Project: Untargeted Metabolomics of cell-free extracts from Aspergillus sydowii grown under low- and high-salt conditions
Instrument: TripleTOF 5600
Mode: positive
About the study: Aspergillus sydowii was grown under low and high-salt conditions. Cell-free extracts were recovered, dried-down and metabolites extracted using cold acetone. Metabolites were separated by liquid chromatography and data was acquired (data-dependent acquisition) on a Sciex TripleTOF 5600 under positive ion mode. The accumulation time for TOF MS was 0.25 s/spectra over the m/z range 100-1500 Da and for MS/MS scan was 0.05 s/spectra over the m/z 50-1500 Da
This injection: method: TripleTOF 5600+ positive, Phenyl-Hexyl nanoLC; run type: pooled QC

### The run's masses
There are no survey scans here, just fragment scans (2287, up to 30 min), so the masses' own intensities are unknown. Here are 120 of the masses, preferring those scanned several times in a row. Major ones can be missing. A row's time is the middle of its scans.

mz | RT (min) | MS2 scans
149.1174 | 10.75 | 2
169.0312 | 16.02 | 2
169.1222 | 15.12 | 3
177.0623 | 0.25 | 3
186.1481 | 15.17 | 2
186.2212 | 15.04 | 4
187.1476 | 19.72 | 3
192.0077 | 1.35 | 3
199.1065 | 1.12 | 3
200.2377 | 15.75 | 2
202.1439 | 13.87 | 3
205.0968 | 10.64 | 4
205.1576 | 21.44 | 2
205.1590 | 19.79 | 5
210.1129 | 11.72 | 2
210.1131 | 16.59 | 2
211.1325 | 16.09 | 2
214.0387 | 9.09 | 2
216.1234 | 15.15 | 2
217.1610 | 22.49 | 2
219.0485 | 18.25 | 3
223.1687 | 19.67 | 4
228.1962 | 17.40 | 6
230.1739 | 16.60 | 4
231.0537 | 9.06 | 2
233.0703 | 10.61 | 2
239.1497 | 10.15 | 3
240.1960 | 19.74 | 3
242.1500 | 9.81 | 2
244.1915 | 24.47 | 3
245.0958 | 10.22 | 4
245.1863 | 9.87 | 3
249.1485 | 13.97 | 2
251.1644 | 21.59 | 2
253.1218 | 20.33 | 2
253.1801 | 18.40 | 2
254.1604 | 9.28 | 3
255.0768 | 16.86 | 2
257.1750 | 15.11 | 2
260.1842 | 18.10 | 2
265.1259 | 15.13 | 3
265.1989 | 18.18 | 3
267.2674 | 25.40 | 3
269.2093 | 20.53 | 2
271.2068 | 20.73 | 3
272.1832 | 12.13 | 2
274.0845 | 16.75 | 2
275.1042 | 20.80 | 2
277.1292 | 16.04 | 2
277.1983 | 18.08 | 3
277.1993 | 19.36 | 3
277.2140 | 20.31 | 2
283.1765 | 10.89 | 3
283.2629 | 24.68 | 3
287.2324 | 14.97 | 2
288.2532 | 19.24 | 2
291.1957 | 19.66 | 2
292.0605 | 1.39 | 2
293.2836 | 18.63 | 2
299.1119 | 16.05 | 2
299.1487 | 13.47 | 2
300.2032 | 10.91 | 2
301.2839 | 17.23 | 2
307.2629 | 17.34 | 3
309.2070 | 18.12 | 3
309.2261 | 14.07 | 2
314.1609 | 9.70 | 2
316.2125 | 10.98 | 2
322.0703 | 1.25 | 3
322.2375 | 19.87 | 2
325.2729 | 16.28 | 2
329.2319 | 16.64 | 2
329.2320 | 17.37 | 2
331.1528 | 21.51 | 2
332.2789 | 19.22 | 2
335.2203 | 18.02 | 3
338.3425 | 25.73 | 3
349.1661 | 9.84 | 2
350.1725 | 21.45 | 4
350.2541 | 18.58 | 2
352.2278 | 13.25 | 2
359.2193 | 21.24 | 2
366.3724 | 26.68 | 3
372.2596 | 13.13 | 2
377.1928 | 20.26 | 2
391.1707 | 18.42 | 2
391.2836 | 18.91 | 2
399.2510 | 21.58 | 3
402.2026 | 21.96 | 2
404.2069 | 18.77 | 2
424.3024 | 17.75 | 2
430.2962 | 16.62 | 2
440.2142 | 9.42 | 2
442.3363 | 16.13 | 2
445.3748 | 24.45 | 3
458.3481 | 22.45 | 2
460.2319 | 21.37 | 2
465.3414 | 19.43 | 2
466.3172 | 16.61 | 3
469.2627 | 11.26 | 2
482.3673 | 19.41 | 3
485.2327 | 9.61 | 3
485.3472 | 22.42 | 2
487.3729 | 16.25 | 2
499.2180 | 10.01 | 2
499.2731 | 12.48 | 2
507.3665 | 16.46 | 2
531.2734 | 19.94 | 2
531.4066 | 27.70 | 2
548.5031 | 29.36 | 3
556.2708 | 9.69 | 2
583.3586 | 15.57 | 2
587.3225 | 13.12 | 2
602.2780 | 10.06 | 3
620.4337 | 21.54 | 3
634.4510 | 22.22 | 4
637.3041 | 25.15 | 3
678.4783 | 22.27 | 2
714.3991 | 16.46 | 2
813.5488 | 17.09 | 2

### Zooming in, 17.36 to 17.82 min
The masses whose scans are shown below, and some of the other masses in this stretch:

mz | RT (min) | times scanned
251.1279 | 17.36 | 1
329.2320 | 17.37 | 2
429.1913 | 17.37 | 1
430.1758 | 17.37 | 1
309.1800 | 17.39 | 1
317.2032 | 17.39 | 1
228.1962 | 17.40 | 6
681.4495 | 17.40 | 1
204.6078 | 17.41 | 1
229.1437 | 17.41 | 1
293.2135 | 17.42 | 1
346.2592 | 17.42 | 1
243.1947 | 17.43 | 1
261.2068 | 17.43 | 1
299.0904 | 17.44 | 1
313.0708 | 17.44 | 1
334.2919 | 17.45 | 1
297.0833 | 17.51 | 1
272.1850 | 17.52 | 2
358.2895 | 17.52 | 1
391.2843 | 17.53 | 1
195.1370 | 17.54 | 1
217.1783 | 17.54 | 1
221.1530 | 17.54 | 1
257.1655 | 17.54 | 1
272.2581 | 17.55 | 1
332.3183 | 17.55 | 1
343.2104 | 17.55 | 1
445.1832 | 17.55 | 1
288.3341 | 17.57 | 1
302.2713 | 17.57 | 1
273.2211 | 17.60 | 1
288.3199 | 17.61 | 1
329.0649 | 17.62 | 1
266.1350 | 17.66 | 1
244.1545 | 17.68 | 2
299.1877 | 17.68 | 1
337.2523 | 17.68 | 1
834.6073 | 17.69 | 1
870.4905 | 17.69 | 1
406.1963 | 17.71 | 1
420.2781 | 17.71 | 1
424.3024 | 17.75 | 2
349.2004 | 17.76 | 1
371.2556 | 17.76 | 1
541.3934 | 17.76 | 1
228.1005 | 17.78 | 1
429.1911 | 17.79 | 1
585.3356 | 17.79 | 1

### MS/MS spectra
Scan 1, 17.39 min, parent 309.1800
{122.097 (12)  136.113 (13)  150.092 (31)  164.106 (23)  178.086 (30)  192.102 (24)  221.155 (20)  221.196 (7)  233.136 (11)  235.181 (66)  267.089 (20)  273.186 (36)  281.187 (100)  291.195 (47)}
Precursor loses CO to 281.187, C2H2O3 to 235.181. Small ions: 122.097 C8H12N+.

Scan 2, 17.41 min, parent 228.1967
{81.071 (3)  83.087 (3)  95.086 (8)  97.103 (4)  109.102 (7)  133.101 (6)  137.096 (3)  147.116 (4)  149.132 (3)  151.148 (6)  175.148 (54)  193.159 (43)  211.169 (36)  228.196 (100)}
Ion formula C13H26NO2+; adduct and structure open. Confidence 1.00.
Assigned peaks: 228.196: C13H26NO2+ precursor; 211.169: C13H23O2+ (loss of NH3); 193.159: C13H21O+ (loss of H2O + NH3); 175.148: C13H19+ (loss of 2 H2O + NH3); 151.148: C11H19+ (loss of C2H7NO2); 149.132: C11H17+; 147.116: C11H15+; 133.101: C10H13+; 109.102: C8H13+; 97.103: C7H13+; 95.086: C7H11+; 83.087: C6H11+; 81.071: C6H9+

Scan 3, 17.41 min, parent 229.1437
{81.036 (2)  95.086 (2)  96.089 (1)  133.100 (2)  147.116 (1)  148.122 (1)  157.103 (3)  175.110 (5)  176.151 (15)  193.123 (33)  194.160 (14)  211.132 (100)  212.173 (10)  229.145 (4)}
Ion C12H21O4+, likely [M+H]+ of C12H20O4; structure open. Confidence 0.73.
Assigned peaks: 229.145: C12H21O4+ precursor; 211.132: C12H19O3+ (loss of H2O); 193.123: C12H17O2+ (loss of 2 H2O)

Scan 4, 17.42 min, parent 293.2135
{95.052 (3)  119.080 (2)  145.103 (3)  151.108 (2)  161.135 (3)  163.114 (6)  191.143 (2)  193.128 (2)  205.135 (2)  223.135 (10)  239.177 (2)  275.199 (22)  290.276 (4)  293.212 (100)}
Ion formula probably C18H29O3+. Confidence 0.57.
Assigned peaks: 293.212: C18H29O3+ precursor; 275.199: C18H27O2+ (loss of H2O); 223.135: C13H19O3+ (loss of C5H10); 191.143: C13H19O+; 163.114: C11H15O+; 145.103: C11H13+

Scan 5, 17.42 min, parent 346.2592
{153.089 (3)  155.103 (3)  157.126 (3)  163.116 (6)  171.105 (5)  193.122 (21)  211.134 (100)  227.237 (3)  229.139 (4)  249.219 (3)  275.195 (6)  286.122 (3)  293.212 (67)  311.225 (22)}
Ion formula probably C18H36NO5+. A better scan would help confirm this. Much of the strong signal is not assigned to this ion.

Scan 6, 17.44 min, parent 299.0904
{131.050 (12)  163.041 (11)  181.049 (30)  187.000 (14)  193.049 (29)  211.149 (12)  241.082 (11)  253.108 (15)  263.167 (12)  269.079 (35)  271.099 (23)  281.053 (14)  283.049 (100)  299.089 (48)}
Ion formula probably C17H15O5+. A better scan would help confirm this.

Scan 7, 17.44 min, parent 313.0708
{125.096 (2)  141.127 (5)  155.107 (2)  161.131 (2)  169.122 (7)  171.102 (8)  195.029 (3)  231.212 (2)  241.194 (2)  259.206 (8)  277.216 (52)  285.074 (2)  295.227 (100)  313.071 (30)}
Ion formula probably C17H13O6+. A better scan would help confirm this. Much of the strong signal is not assigned to this ion.

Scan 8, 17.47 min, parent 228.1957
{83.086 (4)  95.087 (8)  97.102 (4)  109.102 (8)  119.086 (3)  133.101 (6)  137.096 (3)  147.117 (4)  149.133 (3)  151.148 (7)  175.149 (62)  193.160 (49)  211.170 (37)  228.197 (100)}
Ion formula C13H26NO2+; adduct and structure open. Confidence 1.00. Class: Fatty Acyls.
Assigned peaks: 228.197: C13H26NO2+ precursor; 211.170: C13H23O2+ (loss of NH3); 193.160: C13H21O+ (loss of H2O + NH3); 175.149: C13H19+ (loss of 2 H2O + NH3); 151.148: C11H19+ (loss of C2H7NO2); 149.133: C11H17+; 147.117: C11H15+; 133.101: C10H13+; 119.086: C9H11+; 109.102: C8H13+; 97.102: C7H13+; 95.087: C7H11+; 83.086: C6H11+

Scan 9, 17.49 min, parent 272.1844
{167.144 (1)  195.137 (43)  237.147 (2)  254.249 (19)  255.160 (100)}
Ion C14H26NO4+, likely [M+NH4]+ of C14H22O4; structure open. Confidence 0.97.
Assigned peaks: 255.160: C14H23O4+ (loss of NH3); 195.137: C12H19O2+ (loss of C2H7NO2)

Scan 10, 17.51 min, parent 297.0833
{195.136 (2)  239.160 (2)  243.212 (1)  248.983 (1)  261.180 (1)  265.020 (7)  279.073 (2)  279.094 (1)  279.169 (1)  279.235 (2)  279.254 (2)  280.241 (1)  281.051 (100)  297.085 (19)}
Reads as siloxane background ion. Confidence 0.95.

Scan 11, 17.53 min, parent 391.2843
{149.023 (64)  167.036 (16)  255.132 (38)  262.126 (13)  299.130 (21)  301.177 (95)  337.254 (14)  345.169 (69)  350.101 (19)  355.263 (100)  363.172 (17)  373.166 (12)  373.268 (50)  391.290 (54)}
Precursor loses 2 H2O to 355.263, 3 H2O to 337.254.

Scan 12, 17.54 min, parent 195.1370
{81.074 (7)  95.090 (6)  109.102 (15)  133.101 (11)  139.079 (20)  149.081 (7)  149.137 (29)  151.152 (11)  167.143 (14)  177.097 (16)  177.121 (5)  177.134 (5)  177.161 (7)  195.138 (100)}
Ion formula probably C12H19O2+.

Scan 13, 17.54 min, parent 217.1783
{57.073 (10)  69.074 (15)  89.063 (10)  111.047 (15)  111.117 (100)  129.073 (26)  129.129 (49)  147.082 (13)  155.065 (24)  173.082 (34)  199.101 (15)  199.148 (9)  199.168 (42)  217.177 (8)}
Ion C12H25O3+, likely [M+H]+ of C12H24O3; structure open. Confidence 0.95.
Assigned peaks: 199.168: C12H23O2+ (loss of H2O); 129.129: C8H17O+ (loss of C4H8O2); 111.117: C8H15+
Chance of each structure for C12H24O3 [M+H]+: CC(C)C(=O)OCC(C)(C)C(O)C(C)C (0.20); 3-hydroxy-2,4,4-trimethylpentyl 2-methylpropanoate, CC(C)C(=O)OCC(C)C(O)C(C)(C)C (0.03); Propanoic acid, 2-methyl-, 2-ethyl-3-hydroxyhexyl ester, CCCC(O)C(CC)COC(=O)C(C)C (0.03); none of these (0.74)

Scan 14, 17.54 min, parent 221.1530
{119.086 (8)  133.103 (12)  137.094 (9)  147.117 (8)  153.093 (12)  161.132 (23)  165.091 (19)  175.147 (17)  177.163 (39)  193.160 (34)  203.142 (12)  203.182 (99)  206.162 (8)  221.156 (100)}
Ion formula probably C14H21O2+. A better scan would help confirm this. Confidence 0.75.
Assigned peaks: 221.156: C14H21O2+ precursor; 203.142: C14H19O+ (loss of H2O); 193.160: C13H21O+ (loss of CO); 177.163: C13H21+ (loss of CO2); 175.147: C13H19+ (loss of CH2O2); 165.091: C10H13O2+ (loss of C4H8); 161.132: C12H17+ (loss of C2H4O2); 153.093: C9H13O2+ (loss of C5H8); 147.117: C11H15+ (loss of C3H6O2); 133.103: C10H13+ (loss of C4H8O2); 119.086: C9H11+
Chance of each structure for C14H20O2 [M+H]+: CC1(C)C2CCCC2C23CCCC12OC3=O (0.12); 3,5-Di-tert-butyl-o-benzoquinone, CC(C)(C)C1=CC(=O)C(=O)C(C(C)(C)C)=C1 (0.06); 8-but-3-enyl-9,9-dimethyl-2-oxaspiro[4.4]non-7-en-1-one, C=CCCC1=CCC2(CCOC2=O)C1(C)C (0.05); none of these (0.77)

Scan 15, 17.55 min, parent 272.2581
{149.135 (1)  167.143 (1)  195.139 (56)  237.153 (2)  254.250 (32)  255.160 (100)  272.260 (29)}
Ion formula probably C16H34NO2+. Much of the strong signal is not assigned to this ion.

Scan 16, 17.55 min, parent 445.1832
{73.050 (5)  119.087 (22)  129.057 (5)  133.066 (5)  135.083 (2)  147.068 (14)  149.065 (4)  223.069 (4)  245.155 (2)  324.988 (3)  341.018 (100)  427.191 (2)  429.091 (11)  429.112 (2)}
Reads as siloxane background ion. Confidence 0.95.

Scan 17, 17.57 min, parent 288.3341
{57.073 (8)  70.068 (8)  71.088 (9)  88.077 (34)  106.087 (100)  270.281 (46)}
Small ions: 88.077 C4H10NO+.

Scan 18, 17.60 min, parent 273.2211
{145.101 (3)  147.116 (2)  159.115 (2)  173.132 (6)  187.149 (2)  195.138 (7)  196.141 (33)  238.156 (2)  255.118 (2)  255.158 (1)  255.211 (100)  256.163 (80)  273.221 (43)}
Ion formula C19H29O+; adduct and structure open.

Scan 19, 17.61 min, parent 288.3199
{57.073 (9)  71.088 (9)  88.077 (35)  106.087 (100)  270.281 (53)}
Small ions: 88.077 C4H10NO+.

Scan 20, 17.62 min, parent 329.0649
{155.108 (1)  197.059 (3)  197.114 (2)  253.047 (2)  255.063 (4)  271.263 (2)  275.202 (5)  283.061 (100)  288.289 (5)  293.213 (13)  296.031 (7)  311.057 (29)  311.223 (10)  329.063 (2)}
Ion C17H13O7+, likely [M+H]+ of C17H12O7; structure open. Confidence 0.94.
Assigned peaks: 311.057: C17H11O6+ (loss of H2O); 283.061: C16H11O5+ (loss of CH2O2)

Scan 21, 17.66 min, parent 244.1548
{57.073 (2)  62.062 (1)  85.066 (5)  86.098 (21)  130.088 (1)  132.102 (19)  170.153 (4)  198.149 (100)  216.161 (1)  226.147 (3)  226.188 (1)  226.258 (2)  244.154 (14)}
Ion formula C12H22NO4+; adduct and structure open. Confidence 1.00.
Assigned peaks: 244.154: C12H22NO4+ precursor; 198.149: C11H20NO2+ (loss of CH2O2); 170.153: C10H20NO+ (loss of C2H2O3); 132.102: C6H14NO2+; 86.098: C5H12N+; 85.066: C5H9O+

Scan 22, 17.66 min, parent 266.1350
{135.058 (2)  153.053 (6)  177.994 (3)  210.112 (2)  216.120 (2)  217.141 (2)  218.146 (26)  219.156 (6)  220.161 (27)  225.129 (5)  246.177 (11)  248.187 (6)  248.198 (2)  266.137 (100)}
Ion formula C12H21NNaO4+; adduct and structure open. This ion alone may not settle the call.

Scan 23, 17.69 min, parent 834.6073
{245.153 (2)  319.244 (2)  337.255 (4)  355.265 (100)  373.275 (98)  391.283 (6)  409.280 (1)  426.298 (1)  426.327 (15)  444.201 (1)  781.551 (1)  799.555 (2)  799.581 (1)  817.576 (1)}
Ion formula C48H84NO10+; adduct and structure open. Confidence 0.95.
Assigned peaks: 426.327: C24H44NO5+; 391.283: C24H39O4+; 373.275: C24H37O3+; 355.265: C24H35O2+

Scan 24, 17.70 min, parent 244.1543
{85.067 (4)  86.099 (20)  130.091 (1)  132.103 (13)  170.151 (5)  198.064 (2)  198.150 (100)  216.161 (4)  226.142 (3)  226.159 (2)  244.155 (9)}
Ion formula C12H22NO4+; adduct and structure open. Confidence 1.00.
Assigned peaks: 244.155: C12H22NO4+ precursor; 216.161: C11H22NO3+ (loss of CO); 198.150: C11H20NO2+ (loss of CH2O2); 132.103: C6H14NO2+

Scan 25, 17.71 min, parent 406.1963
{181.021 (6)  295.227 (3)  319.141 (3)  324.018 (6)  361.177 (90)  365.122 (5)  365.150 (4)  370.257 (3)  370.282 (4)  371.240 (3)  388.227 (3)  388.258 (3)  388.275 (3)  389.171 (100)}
Precursor loses NH3 to 389.171, CH3NO to 361.177.

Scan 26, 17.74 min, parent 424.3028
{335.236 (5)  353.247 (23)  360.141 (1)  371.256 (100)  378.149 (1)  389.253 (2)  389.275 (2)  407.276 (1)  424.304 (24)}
Tentatively 7-Ketodeoxycholic acid, CC(CCC(=O)O)C1CCC2C3C(=O)CC4CC(O)CCC4(C)C3CC(O)C12C or a related isomer (C24H38O5, [M+NH4]+). Confidence 0.57.
Assigned peaks: 424.304: C24H42NO5+ precursor; 371.256: C24H35O3+ (loss of 2 H2O + NH3); 353.247: C24H33O2+; 335.236: C24H31O+
Chance of each structure for C24H38O5 [M+NH4]+: 7-Ketodeoxycholic acid, CC(CCC(=O)O)C1CCC2C3C(=O)CC4CC(O)CCC4(C)C3CC(O)C12C (0.28); CC(CCC(=O)O)C1CCC2C3C(=O)C(O)C4CC(O)CCC4(C)C3CCC12C (0.03); none of these (0.69)

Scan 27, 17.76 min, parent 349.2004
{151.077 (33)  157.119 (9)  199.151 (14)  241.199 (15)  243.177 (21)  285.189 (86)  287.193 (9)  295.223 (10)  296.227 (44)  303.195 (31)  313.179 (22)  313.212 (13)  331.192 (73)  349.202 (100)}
Ion C20H29O5+, likely [M+H]+ of C20H28O5; structure open. Confidence 0.82.
Assigned peaks: 349.202: C20H29O5+ precursor; 331.192: C20H27O4+ (loss of H2O); 313.179: C20H25O3+ (loss of 2 H2O); 303.195: C19H27O3+ (loss of CH2O2); 285.189: C19H25O2+ (loss of CH2O2 + H2O); 243.177: C17H23O+; 199.151: C15H19+; 151.077: C9H11O2+

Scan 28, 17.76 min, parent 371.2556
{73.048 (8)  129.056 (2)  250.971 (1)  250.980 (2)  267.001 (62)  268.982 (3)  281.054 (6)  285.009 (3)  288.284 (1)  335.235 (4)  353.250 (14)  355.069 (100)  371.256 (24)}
Ion formula probably C24H35O3+. Much of the strong signal is not assigned to this ion.

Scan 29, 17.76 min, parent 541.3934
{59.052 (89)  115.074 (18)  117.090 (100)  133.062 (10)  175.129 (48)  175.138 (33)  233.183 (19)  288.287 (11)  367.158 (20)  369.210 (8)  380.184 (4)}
Ion formula probably C27H57O10+. The call may need more than this one scan. Much of the strong signal is not assigned to this ion.

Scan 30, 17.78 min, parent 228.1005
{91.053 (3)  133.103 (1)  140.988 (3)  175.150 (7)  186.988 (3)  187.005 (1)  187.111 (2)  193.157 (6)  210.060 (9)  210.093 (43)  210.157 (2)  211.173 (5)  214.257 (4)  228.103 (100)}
Tentative formulas, best first: C14H14NO2+ 0.63. Top candidate: [M+H]+ of C14H13NO2. If C14H14NO2+: fragment formulas: 210.093 C14H12NO+, 91.053 C7H7+.

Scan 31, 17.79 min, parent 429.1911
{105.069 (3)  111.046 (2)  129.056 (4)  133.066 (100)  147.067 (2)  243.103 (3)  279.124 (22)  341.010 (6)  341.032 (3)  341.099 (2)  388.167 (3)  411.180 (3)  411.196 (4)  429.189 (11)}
Ion formula probably C24H29O7+. Confidence 0.83.
Assigned peaks: 429.189: C24H29O7+ precursor; 279.124: C15H19O5+; 133.066: C9H9O+

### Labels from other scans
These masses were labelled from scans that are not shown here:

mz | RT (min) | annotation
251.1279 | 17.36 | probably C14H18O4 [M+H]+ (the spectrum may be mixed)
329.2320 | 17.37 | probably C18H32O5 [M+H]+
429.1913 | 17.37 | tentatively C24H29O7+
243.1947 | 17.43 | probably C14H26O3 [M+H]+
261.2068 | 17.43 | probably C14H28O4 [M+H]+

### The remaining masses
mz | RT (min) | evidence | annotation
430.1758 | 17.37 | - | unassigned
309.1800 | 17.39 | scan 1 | unassigned
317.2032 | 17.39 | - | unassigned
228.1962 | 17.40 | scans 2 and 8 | C13H26NO2+
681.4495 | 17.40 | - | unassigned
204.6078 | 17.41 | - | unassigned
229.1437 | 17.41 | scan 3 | probably C12H20O4 [M+H]+
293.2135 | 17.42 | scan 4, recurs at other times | tentatively C18H29O3+ (perhaps background, or a peak's tail)
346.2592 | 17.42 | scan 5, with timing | probably [M+NH4]+ of the molecule that gives 329.2320 (C18H32O5)
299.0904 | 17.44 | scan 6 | tentatively C17H15O5+
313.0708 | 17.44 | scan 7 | tentatively C17H13O6+ (the spectrum may be mixed)
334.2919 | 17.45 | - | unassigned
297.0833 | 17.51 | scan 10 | probably a siloxane background ion
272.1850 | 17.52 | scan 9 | probably C14H22O4 [M+NH4]+
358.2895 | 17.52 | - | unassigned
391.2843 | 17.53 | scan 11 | unassigned
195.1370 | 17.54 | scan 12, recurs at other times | tentatively C12H19O2+ (perhaps background, or a peak's tail)
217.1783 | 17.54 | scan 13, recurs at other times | probably C12H24O3 [M+H]+ (perhaps background, or a peak's tail)
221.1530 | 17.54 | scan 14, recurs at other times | tentatively C14H21O2+ (perhaps background, or a peak's tail)
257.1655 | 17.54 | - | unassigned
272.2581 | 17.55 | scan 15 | tentatively C16H34NO2+ (the spectrum may be mixed)
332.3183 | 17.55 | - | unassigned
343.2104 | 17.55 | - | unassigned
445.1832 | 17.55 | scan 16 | probably a siloxane background ion
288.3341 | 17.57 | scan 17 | unassigned
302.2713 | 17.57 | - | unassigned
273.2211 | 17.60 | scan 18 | probably C19H29O+
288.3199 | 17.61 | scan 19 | unassigned
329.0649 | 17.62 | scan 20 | probably C17H12O7 [M+H]+
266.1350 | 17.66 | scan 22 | probably C12H21NNaO4+
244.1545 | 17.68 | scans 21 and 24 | C12H22NO4+
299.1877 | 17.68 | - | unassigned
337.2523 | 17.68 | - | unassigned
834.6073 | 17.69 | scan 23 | C48H84NO10+
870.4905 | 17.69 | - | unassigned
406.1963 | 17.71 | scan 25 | unassigned
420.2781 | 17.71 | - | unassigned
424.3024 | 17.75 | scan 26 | tentatively 7-Ketodeoxycholic acid or an isomer, C24H38O5 [M+NH4]+
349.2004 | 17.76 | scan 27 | probably C20H28O5 [M+H]+
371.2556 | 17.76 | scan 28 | tentatively C24H35O3+ (the spectrum may be mixed)
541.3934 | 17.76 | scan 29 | tentatively C27H57O10+ (the spectrum may be mixed)
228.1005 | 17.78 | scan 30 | unassigned
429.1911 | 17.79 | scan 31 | tentatively C24H29O7+
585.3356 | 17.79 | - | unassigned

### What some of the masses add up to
- At 17.37 min, 2 masses probably come from one molecule, C18H32O5: 329.2320 [M+H]+ and 346.2592 [M+NH4]+.